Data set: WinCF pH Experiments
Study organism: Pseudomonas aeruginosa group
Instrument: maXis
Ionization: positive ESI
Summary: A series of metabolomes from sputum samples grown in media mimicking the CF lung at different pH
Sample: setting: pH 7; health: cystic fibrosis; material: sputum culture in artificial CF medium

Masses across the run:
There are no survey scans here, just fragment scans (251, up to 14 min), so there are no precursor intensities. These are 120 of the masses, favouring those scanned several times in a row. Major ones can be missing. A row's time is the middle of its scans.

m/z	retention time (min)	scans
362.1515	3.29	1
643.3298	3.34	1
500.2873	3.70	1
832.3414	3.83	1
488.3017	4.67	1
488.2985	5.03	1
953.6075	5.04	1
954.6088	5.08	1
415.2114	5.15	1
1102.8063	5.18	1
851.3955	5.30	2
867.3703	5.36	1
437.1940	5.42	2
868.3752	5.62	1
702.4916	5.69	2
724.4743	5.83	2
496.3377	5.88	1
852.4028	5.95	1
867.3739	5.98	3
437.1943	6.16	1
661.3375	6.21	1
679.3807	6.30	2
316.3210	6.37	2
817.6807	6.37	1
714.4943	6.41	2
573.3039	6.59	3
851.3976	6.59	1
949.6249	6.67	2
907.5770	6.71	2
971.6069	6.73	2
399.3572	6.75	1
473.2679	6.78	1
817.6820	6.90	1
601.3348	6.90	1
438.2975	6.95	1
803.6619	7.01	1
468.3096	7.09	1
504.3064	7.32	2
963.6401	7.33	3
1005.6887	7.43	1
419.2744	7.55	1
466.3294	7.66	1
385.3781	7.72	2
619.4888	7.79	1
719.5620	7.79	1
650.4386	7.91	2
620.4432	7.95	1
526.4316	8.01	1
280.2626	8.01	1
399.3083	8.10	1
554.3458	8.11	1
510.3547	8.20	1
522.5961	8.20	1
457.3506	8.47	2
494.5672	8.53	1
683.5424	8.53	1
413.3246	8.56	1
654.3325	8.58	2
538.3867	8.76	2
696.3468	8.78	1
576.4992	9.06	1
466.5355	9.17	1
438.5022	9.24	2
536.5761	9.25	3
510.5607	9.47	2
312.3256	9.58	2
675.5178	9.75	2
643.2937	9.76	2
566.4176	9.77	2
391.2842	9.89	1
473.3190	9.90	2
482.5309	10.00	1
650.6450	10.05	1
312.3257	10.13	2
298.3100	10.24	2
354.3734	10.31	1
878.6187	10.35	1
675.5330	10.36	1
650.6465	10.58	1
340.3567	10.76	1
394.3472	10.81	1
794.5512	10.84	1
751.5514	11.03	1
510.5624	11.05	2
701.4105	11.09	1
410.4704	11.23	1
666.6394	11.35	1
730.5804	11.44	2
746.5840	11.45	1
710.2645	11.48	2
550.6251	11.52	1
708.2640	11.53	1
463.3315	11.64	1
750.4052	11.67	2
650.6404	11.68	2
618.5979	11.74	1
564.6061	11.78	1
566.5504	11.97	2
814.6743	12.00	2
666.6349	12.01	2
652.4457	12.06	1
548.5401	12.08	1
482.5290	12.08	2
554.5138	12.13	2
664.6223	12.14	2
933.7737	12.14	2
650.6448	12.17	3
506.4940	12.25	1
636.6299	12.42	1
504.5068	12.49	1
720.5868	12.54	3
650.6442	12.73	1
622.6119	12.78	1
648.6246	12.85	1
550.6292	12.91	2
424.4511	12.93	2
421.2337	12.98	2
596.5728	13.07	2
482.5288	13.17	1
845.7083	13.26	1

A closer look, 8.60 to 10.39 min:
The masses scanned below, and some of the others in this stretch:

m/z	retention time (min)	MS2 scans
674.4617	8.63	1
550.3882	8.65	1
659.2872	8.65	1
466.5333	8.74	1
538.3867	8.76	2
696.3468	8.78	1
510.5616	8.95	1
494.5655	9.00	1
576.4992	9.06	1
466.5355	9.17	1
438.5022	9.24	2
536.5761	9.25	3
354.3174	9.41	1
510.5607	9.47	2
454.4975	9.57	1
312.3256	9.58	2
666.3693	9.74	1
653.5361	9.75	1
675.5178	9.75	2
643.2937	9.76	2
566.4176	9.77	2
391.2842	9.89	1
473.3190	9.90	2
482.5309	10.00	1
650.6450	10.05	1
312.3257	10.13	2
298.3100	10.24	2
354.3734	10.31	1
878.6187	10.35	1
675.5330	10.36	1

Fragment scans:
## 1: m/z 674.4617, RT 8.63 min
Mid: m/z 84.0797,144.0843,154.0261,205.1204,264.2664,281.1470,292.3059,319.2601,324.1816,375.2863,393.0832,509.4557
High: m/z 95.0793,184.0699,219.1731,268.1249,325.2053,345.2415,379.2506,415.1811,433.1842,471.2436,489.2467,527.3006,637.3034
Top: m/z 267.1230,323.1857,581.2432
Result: Tentative composition C39H64NO8+.
Possible structures for C39H60O8 [M+NH4]+ (probability):
  0.31 CC(C)(C)c1cc(CCC(=O)OCC(CO)(CO)COC(=O)CCc2cc(C(C)(C)C)c(O)c(C(C)(C)C)c2)cc(C(C)(C)C)c1O
  0.69 none of these
Annotated peaks:
  154.0261 C7H6O4+•
  219.1731 C15H23O+
  267.1230 C14H19O5+
  323.1857 C18H27O5+
  324.1816 C17H26NO5+
  325.2053 C21H27NO2+•
  345.2415 C22H33O3+
  379.2506 C25H33NO2+•
  433.1842 C23H29O8+
  489.2467 C27H37O8+

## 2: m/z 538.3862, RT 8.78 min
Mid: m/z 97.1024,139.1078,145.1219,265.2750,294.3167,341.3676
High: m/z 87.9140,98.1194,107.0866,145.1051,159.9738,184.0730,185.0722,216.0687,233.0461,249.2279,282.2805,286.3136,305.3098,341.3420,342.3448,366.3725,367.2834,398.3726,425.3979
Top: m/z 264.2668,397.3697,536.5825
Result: Tentative composition C27H57NO7P+.

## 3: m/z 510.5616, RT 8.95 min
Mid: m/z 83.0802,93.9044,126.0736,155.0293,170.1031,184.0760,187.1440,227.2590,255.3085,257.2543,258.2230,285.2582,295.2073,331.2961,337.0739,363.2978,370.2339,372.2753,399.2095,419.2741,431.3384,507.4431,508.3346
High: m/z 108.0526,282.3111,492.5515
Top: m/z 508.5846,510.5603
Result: Tentative composition C34H72NO+. Much of the strong signal is not assigned to this ion.

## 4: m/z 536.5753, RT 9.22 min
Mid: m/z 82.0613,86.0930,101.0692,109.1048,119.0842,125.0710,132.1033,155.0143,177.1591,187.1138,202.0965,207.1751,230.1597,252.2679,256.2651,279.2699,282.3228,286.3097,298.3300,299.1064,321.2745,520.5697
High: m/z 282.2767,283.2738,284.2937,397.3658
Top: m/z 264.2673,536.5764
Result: Tentative composition C36H74NO+. A better scan would help confirm this.
Annotated peaks:
  252.2679 C17H34N+
  264.2673 C18H34N+
  284.2937 C18H38NO+
  286.3097 C18H40NO+
  536.5764 precursor

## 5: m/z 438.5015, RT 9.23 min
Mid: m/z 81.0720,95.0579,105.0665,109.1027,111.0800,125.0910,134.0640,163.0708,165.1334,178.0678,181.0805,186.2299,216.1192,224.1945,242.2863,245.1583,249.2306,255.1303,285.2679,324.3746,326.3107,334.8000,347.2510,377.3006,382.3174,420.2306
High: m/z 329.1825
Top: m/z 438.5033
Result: Tentative composition C30H64N+. A better scan would help confirm this. Much of the strong signal is not assigned to this ion.

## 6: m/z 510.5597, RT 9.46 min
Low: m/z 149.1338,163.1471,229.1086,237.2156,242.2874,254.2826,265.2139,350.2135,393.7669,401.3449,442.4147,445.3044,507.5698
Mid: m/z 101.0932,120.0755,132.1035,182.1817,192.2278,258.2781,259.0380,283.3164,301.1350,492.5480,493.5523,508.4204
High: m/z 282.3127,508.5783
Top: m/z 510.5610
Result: Tentative composition C34H72NO+. A better scan would help confirm this.

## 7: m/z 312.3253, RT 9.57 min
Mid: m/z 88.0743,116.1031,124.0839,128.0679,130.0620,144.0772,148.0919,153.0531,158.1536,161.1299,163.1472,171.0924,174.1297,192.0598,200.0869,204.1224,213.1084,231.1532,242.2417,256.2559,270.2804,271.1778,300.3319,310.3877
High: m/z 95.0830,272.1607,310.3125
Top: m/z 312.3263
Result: Tentative composition C20H42NO+.

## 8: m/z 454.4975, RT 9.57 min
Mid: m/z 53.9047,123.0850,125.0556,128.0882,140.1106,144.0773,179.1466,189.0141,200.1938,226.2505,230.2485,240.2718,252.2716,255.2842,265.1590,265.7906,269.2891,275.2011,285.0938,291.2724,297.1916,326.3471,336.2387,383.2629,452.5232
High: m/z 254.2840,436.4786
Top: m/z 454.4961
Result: The ion is C30H64NO+. A better scan would help confirm this. Much of the strong signal is not assigned to this ion.

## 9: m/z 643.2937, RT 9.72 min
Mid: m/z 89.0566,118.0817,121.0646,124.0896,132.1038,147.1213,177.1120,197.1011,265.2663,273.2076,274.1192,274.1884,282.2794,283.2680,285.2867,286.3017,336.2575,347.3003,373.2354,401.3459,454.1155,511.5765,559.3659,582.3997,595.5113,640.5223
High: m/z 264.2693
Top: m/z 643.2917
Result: The ion is C33H50NaO7P2+. This ion alone may not settle the call.

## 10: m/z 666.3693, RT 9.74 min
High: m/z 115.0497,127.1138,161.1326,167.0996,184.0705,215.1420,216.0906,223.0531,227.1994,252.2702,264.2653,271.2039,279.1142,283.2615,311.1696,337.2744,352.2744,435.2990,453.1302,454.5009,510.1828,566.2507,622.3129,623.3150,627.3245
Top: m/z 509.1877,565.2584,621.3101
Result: Neutral losses: C2H7N to 621.3101. By mass alone: 161.1326 C12H17+, 115.0497 C4H7N2O2+.

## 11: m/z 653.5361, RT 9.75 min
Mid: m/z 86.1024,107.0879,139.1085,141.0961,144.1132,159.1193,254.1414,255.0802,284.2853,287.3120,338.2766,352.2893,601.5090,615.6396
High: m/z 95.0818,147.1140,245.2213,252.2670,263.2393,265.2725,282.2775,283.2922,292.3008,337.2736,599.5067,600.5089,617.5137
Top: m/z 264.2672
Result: Tentative composition C39H73O7+. A better scan would help confirm this. Much of the strong signal is not assigned to this ion.

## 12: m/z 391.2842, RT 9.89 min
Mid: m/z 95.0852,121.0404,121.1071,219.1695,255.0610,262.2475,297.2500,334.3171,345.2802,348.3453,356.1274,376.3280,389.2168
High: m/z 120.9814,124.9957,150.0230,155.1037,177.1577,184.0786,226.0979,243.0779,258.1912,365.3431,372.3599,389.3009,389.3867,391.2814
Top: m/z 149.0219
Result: Tentative composition C24H39O4+. Much of the strong signal is not assigned to this ion.

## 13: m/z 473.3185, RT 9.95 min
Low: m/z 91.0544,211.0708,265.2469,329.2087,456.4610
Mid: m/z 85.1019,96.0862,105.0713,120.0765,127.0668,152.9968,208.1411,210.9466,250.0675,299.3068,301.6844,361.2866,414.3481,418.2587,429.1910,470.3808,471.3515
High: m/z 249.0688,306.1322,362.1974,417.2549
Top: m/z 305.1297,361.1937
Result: C29H46O3P+; most likely C29H45O3P as [M+H]+. No structure assigned.
Possible structures for C29H45O3P [M+H]+ (probability):
  0.25 CC(C)(C)c1ccc(OP(C)(=O)Oc2ccc(C(C)(C)C)cc2C(C)(C)C)c(C(C)(C)C)c1
  0.14 bis(2,4-ditert-butylphenyl) methyl phosphite, COP(Oc1ccc(C(C)(C)C)cc1C(C)(C)C)Oc1ccc(C(C)(C)C)cc1C(C)(C)C
  0.11 Cc1cc(C(C)(C)C)c(OP(O)Oc2ccc(C(C)(C)C)cc2C(C)(C)C)c(C(C)(C)C)c1
  0.50 none of these
Annotated peaks:
  85.1019 C6H13+
  305.1297 C17H22O3P+
  361.1937 C21H30O3P+
  417.2549 C25H38O3P+ (C4H8 lost)

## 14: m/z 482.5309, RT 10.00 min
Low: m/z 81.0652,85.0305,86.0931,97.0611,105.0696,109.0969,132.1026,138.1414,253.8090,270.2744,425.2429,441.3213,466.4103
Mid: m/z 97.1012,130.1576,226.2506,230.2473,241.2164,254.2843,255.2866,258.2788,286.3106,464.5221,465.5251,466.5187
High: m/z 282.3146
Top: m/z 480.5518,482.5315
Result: The ion is C32H68NO+. A better scan would help confirm this.

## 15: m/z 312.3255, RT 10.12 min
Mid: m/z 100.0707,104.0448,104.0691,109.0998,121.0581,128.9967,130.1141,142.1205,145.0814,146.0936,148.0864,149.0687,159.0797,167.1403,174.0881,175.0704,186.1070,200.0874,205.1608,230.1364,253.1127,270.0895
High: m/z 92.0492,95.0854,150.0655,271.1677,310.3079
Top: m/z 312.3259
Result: Tentative composition C20H42NO+. A better scan would help confirm this. Much of the strong signal is not assigned to this ion.

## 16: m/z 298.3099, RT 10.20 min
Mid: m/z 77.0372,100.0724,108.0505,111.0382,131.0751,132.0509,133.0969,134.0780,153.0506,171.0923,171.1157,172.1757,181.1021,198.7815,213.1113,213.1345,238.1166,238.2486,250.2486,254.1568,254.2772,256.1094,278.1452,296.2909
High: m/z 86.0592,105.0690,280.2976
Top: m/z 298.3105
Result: Tentative composition C19H40NO+. Much of the strong signal is not assigned to this ion.

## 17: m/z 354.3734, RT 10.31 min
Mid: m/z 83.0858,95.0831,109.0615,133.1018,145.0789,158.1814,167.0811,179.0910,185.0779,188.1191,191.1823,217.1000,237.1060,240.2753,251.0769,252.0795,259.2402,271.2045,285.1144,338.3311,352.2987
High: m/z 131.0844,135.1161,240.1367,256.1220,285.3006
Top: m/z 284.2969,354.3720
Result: Tentative composition C23H48NO+.

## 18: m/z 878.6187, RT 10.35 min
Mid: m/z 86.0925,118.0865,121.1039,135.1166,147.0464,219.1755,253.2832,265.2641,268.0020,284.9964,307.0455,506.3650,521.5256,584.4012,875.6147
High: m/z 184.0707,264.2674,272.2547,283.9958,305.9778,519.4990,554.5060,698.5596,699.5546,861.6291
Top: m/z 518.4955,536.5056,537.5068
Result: By mass alone: 135.1166 C10H15+, 118.0865 C5H12NO2+.

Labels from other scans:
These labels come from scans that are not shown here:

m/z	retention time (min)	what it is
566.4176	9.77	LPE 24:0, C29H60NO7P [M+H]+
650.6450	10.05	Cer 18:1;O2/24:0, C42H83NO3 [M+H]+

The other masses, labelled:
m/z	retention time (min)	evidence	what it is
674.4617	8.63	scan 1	tentatively C39H64NO8+
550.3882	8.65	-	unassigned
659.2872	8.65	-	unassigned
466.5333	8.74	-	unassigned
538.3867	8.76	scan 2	tentatively C27H57NO7P+
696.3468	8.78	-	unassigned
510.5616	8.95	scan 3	tentatively C34H72NO+ (the spectrum may be mixed)
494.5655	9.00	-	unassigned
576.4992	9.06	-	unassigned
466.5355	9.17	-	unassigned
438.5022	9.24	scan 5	tentatively C30H64N+ (the spectrum may be mixed)
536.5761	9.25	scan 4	tentatively C36H74NO+
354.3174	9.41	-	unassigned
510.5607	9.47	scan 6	tentatively C34H72NO+
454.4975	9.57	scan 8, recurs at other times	probably C30H64NO+ (the spectrum may be mixed) (perhaps background, or a peak's tail)
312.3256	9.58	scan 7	tentatively C20H42NO+
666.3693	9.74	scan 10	unassigned
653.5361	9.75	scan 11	tentatively C39H73O7+ (the spectrum may be mixed)
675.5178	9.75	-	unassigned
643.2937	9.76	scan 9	probably C33H50NaO7P2+
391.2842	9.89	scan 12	tentatively C24H39O4+ (the spectrum may be mixed)
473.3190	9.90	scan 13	probably C29H45O3P [M+H]+
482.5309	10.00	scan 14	probably C32H68NO+
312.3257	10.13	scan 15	tentatively C20H42NO+ (the spectrum may be mixed)
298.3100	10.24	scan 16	tentatively C19H40NO+ (the spectrum may be mixed)
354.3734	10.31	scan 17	tentatively C23H48NO+
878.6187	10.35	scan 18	unassigned
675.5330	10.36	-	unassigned